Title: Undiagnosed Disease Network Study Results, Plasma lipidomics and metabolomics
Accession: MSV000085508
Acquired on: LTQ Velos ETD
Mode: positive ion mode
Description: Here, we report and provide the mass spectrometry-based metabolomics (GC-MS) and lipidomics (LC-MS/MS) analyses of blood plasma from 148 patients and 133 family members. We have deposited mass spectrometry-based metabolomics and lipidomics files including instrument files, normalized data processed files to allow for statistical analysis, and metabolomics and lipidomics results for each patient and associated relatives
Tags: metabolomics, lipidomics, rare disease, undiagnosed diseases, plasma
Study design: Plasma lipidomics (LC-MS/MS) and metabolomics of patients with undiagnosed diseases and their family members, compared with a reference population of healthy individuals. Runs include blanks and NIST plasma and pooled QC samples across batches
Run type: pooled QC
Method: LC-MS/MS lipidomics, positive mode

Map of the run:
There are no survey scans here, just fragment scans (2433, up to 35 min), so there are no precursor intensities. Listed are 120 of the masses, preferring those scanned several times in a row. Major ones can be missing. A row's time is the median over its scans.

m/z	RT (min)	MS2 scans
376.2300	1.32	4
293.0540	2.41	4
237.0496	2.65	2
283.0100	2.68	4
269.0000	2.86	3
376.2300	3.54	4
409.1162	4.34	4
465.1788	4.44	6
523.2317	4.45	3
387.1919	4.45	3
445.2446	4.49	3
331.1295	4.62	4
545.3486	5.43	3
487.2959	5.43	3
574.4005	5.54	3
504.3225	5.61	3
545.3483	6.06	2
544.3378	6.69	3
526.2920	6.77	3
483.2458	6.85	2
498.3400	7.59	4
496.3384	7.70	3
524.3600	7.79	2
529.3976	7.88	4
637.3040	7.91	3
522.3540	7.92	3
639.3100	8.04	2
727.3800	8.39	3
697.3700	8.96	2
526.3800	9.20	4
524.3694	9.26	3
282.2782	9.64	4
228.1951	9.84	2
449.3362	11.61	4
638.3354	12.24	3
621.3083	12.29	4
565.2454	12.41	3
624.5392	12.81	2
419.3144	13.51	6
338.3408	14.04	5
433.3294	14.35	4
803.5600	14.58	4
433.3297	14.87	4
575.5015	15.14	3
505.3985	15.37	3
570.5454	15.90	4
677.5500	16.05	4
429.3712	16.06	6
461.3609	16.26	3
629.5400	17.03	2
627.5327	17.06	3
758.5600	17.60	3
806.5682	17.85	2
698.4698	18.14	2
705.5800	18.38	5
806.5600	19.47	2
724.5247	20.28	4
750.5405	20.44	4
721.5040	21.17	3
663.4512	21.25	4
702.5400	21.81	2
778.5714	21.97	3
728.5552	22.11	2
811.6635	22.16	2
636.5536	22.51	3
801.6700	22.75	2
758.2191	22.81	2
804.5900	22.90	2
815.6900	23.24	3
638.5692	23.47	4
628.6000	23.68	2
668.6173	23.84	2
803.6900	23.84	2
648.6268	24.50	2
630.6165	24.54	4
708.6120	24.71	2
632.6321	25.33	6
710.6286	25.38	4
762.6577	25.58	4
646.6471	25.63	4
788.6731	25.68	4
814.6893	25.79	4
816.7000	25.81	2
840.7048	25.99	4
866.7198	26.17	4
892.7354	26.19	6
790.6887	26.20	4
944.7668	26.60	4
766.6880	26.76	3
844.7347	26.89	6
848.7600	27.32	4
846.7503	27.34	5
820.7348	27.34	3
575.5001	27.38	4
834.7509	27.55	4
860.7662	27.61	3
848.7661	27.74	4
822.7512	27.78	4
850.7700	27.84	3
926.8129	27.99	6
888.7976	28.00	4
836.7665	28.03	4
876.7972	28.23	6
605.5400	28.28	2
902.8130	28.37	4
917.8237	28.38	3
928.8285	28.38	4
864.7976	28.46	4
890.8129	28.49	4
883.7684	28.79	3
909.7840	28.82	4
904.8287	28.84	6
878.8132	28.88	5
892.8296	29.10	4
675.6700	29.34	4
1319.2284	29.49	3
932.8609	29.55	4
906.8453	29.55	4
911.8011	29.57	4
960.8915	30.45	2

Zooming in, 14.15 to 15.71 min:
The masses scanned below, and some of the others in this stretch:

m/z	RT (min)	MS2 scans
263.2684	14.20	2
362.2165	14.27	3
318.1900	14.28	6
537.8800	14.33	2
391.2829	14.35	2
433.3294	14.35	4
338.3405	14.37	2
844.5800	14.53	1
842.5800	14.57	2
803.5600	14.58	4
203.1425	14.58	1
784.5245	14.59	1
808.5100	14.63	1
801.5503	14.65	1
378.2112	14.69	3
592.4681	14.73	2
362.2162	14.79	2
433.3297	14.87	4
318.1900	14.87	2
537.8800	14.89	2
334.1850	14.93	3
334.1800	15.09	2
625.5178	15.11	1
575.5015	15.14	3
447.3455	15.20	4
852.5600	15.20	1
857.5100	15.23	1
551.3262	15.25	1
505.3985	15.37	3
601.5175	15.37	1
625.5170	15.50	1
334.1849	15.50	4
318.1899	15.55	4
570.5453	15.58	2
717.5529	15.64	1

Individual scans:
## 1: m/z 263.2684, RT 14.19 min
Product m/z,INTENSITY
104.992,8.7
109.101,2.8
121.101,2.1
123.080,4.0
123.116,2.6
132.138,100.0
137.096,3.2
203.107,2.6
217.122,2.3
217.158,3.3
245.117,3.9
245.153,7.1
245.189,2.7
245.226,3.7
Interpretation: Best ion formula, uncertain: C14H35N2O2+. Confidence 0.74.
Assigned peaks: m/z 132.138 C7H18NO+

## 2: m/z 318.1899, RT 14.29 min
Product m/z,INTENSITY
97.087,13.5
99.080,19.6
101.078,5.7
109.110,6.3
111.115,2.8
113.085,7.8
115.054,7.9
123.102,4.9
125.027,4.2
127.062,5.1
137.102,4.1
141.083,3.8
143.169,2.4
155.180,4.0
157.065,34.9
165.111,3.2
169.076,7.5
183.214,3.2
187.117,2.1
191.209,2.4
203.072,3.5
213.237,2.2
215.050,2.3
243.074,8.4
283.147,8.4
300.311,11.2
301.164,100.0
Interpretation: Best ion formula, uncertain: C15H28NO6+. Confidence 0.82.
Assigned peaks: m/z 301.164 C15H25O6+ | m/z 157.065 C11H9O+ | m/z 155.180 C11H23+ | m/z 115.054 C9H7+ | m/z 99.080 C6H11O+

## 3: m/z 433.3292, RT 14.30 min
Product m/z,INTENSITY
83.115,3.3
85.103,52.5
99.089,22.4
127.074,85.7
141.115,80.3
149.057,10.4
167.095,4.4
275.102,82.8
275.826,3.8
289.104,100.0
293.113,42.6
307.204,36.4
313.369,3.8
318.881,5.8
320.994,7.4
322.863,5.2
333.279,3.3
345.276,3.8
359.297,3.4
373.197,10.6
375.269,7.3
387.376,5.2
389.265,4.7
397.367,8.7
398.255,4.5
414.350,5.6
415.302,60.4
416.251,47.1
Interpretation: Best ion formula, uncertain: C27H45O4+. This scan alone may not settle the call. Much of the strong signal is not assigned to this ion.

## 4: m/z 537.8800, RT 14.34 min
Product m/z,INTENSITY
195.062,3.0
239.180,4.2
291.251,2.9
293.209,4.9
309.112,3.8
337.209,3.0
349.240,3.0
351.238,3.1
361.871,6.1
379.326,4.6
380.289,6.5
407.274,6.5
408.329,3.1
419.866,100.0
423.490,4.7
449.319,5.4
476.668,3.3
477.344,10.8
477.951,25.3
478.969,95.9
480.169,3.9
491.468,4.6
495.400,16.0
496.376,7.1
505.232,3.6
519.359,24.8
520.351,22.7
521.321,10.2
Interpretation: Likely inorganic or metal-containing ion. This scan alone may not settle the call. Confidence 0.63.

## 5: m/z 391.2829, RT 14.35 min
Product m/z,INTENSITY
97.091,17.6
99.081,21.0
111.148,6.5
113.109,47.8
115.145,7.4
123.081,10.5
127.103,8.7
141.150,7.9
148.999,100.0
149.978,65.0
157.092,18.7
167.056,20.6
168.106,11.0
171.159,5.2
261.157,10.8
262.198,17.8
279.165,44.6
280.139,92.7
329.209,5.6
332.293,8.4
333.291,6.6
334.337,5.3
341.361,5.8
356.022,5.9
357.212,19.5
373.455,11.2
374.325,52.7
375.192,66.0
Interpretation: Best ion formula, uncertain: C24H39O4+. Much of the strong signal is not assigned to this ion.

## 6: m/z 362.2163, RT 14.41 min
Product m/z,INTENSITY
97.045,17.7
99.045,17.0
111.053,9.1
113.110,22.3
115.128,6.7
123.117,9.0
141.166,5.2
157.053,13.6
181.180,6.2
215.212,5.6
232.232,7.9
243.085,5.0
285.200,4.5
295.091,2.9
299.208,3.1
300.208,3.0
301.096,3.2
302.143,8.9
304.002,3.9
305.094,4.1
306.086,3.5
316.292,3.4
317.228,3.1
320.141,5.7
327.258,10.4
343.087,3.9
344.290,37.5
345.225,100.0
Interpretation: Composition C17H32NO7+; not identified further. This scan alone may not settle the call.

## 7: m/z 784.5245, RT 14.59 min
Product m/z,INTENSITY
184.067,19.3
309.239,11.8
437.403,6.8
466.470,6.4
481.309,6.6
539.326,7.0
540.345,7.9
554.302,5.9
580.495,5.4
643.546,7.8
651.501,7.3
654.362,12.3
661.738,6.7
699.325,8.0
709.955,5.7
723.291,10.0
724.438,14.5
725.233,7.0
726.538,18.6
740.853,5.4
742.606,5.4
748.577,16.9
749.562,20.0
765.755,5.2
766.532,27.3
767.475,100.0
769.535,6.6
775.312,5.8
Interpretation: Best ion formula, uncertain: C46H75NO7P+. Much of the strong signal is not assigned to this ion.

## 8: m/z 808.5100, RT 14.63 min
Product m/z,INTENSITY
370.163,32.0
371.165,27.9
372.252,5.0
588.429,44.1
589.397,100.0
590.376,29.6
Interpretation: Best ion formula, uncertain: C48H69N3NaO6+. What was isolated is the M+2 isotope of that ion. Confidence 0.57.

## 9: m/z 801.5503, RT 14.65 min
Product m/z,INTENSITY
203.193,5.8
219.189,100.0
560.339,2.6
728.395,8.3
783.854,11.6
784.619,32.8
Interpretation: Best ion formula, uncertain: C48H73N4O6+. This scan alone may not settle the call. Much of the strong signal is not assigned to this ion.

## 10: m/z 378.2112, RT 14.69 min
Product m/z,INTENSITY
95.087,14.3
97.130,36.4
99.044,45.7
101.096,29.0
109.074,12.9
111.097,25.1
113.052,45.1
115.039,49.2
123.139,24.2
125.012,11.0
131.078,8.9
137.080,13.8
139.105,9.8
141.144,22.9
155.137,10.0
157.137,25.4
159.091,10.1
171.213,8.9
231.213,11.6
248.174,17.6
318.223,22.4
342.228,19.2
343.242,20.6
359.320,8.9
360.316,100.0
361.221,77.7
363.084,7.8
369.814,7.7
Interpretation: Low-mass fragments fit 159.091 C10H11N2+, 115.039 C5H7O3+, 101.096 C6H13O+, 99.044 C5H7O2+. No confident formula. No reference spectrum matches.

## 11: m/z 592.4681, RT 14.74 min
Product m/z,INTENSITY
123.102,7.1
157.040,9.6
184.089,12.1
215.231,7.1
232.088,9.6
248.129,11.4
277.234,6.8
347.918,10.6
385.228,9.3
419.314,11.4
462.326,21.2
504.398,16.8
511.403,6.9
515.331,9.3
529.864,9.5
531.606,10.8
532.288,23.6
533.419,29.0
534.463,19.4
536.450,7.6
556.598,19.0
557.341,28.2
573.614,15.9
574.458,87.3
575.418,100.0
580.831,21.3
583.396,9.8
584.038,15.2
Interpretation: Composition C32H67NO6P+; not identified further. This scan alone may not settle the call.

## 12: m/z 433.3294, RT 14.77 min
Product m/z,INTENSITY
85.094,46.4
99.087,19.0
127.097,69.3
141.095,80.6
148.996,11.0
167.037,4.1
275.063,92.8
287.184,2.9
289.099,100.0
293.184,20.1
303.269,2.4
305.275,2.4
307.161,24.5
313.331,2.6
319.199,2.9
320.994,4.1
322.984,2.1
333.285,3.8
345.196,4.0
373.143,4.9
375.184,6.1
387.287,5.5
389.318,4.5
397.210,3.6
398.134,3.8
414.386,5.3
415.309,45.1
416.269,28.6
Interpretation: Best ion formula, uncertain: C27H45O4+. This scan alone may not settle the call. Much of the strong signal is not assigned to this ion.

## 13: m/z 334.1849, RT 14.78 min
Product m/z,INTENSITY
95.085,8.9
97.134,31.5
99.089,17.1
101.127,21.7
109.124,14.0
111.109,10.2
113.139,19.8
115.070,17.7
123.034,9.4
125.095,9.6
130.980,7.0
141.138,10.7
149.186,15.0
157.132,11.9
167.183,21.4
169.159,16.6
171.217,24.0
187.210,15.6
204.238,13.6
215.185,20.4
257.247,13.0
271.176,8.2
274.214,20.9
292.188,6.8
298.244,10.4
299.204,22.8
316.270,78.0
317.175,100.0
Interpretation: Low-mass fragments fit 141.138 C8H17N2+, 95.085 C7H11+. No confident formula. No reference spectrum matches.

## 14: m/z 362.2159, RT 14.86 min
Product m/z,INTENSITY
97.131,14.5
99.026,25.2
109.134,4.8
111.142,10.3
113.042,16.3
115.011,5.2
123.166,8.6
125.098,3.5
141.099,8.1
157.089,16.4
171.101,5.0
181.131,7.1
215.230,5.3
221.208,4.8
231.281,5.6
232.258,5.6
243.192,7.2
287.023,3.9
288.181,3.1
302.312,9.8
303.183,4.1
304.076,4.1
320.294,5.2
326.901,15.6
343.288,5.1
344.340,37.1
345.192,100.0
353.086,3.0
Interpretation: Composition C17H32NO7+; not identified further. This scan alone may not settle the call.

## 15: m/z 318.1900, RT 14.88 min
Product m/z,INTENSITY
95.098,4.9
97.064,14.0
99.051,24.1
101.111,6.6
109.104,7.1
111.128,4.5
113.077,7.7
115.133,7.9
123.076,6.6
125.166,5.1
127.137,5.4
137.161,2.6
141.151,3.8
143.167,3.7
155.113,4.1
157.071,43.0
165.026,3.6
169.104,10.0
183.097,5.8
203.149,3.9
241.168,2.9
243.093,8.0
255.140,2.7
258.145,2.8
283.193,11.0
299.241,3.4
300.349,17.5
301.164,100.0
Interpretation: Ion C15H28NO6+, likely [M+NH4]+ of C15H24O6; structure open. This scan alone may not settle the call. Confidence 0.87.
Assigned peaks: m/z 301.164 C15H25O6+ | m/z 97.064 C6H9O+

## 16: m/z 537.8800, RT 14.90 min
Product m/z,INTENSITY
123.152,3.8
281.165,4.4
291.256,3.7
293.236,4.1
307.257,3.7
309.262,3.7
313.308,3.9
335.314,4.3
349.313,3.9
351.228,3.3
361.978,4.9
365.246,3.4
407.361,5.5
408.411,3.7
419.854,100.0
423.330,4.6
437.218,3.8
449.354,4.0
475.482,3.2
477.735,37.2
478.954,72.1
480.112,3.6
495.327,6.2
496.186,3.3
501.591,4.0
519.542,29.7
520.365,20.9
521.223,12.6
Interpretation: Likely inorganic or metal-containing ion. This scan alone may not settle the call. Confidence 0.76.

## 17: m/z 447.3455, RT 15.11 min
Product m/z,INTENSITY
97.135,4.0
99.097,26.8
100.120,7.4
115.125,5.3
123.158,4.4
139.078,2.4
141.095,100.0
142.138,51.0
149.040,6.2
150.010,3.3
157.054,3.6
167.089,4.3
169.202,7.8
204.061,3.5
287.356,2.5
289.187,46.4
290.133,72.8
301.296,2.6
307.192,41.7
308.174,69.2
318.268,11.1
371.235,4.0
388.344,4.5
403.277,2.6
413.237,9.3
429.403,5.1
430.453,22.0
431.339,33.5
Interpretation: Best ion formula, uncertain: C28H47O4+. Much of the strong signal is not assigned to this ion.

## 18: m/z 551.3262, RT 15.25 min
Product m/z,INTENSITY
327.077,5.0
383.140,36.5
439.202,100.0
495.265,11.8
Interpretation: [M+H]+ of C34H47O4P; best candidate, uncertain: bis(2,4-ditert-butylphenyl) phenyl phosphate, CC(C)(C)c1ccc(OP(=O)(Oc2ccccc2)Oc2ccc(C(C)(C)C)cc2C(C)(C)C)c(C(C)(C)C)c1. Confidence 0.55. Likely class: Organic phosphoric acids and derivatives.
Candidates for C34H47O4P [M+H]+, with the chance of each: bis(2,4-ditert-butylphenyl) phenyl phosphate, CC(C)(C)c1ccc(OP(=O)(Oc2ccccc2)Oc2ccc(C(C)(C)C)cc2C(C)(C)C)c(C(C)(C)C)c1: 0.55 | other: 0.45
Assigned peaks: m/z 495.265 C30H40O4P+ | m/z 439.202 C26H32O4P+ | m/z 383.140 C22H24O4P+ | m/z 327.077 C18H16O4P+

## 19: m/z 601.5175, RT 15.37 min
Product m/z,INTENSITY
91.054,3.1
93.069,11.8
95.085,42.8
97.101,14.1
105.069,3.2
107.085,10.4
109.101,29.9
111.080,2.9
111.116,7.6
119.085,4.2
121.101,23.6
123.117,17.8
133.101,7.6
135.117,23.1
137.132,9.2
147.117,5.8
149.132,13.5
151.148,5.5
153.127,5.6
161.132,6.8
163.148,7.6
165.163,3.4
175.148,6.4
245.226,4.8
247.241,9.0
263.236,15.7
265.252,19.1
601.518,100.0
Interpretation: Ion C39H69O4+, likely [M+H-H2O]+ of C39H70O5; structure open. Confidence 0.84.
Assigned peaks: m/z 601.518 C39H69O4+ (precursor) | m/z 265.252 C18H33O+ | m/z 263.236 C18H31O+ | m/z 247.241 C18H31+ | m/z 245.226 C18H29+ | m/z 175.148 C13H19+ | m/z 165.163 C12H21+ | m/z 163.148 C12H19+ | m/z 161.132 C12H17+ | m/z 153.127 C10H17O+ | m/z 151.148 C11H19+ | m/z 149.132 C11H17+ | m/z 147.117 C11H15+ | m/z 137.132 C10H17+ | m/z 135.117 C10H15+ | m/z 133.101 C10H13+ | m/z 123.117 C9H15+ | m/z 121.101 C9H13+ | m/z 119.085 C9H11+ | m/z 111.116 C8H15+ | m/z 111.080 C7H11O+ | m/z 109.101 C8H13+ | m/z 107.085 C8H11+ | m/z 105.069 C8H9+ | m/z 97.101 C7H13+ | m/z 95.085 C7H11+ | m/z 93.069 C7H9+ | m/z 91.054 C7H7+

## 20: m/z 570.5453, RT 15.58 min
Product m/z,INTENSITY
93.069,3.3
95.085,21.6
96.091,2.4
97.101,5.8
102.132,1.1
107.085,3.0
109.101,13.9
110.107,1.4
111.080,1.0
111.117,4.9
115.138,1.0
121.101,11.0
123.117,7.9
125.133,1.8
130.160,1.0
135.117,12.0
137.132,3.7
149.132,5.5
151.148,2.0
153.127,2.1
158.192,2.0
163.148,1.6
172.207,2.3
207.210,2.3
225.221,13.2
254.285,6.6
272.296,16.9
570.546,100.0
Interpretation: Low-mass fragments fit 163.148 C12H19+, 153.127 C10H17O+, 151.148 C11H19+, 149.132 C11H17+, 137.132 C10H17+, 135.117 C10H15+, 125.133 C9H17+, 123.117 C9H15+, 121.101 C9H13+, 111.117 C8H15+, 109.101 C8H13+, 107.085 C8H11+, 97.101 C7H13+, 95.085 C7H11+, 93.069 C7H9+. No confident formula. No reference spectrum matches.

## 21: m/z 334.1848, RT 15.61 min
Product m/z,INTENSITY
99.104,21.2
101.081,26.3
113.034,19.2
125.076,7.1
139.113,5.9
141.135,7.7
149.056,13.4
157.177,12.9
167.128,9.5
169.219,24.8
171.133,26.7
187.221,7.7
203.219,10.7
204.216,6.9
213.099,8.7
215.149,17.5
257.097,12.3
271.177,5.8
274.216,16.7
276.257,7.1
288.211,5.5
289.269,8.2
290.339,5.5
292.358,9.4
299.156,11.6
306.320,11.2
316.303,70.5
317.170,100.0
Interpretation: Best ion formula, uncertain: C15H28NO7+. This scan alone may not settle the call.

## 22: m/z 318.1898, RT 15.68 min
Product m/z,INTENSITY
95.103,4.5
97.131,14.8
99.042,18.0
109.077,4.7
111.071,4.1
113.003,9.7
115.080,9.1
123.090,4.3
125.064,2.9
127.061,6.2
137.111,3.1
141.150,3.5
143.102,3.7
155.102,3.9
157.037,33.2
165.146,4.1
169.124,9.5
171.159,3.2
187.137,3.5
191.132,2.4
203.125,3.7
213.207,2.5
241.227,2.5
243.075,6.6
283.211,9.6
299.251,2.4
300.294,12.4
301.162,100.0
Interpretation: Composition C15H28NO6+; not identified further. This scan alone may not settle the call.

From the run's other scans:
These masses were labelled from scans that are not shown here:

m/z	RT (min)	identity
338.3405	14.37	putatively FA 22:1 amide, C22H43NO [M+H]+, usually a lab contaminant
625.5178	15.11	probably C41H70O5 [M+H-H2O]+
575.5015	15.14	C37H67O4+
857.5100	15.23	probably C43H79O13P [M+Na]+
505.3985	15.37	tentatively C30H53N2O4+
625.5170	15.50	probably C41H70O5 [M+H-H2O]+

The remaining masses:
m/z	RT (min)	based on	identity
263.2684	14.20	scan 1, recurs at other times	tentatively C14H35N2O2+ (perhaps background, or a peak's tail)
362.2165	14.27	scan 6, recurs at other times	probably C17H32NO7+ (perhaps background, or a peak's tail)
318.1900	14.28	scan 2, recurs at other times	tentatively C15H28NO6+ (perhaps background, or a peak's tail)
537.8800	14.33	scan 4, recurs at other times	probably an inorganic or metal-containing ion (perhaps background, or a peak's tail)
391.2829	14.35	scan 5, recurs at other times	tentatively C24H39O4+ (the spectrum may be mixed) (perhaps background, or a peak's tail)
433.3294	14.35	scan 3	tentatively C27H45O4+ (the spectrum may be mixed)
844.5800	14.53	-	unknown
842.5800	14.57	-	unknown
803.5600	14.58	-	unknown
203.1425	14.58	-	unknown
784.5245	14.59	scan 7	tentatively C46H75NO7P+ (the spectrum may be mixed)
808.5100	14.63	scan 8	perhaps an isotope peak of C48H69N3NaO6+
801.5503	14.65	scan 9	tentatively C48H73N4O6+ (the spectrum may be mixed)
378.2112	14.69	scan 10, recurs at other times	unknown (perhaps background, or a peak's tail)
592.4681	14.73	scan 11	probably C32H67NO6P+
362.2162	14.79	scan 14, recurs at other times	probably C17H32NO7+ (perhaps background, or a peak's tail)
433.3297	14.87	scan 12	tentatively C27H45O4+ (the spectrum may be mixed)
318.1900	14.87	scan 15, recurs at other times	probably C15H24O6 [M+NH4]+ (perhaps background, or a peak's tail)
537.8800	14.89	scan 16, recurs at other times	probably an inorganic or metal-containing ion (perhaps background, or a peak's tail)
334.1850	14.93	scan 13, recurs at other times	unknown (perhaps background, or a peak's tail)
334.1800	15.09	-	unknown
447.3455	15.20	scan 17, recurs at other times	tentatively C28H47O4+ (the spectrum may be mixed) (perhaps background, or a peak's tail)
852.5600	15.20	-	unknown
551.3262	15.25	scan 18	tentatively bis(2,4-ditert-butylphenyl) phenyl phosphate, C34H47O4P [M+H]+, usually a lab contaminant
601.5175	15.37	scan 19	probably C39H70O5 [M+H-H2O]+
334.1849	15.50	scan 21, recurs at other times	tentatively C15H28NO7+ (perhaps background, or a peak's tail)
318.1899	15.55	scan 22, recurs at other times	probably C15H28NO6+ (perhaps background, or a peak's tail)
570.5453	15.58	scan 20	unknown
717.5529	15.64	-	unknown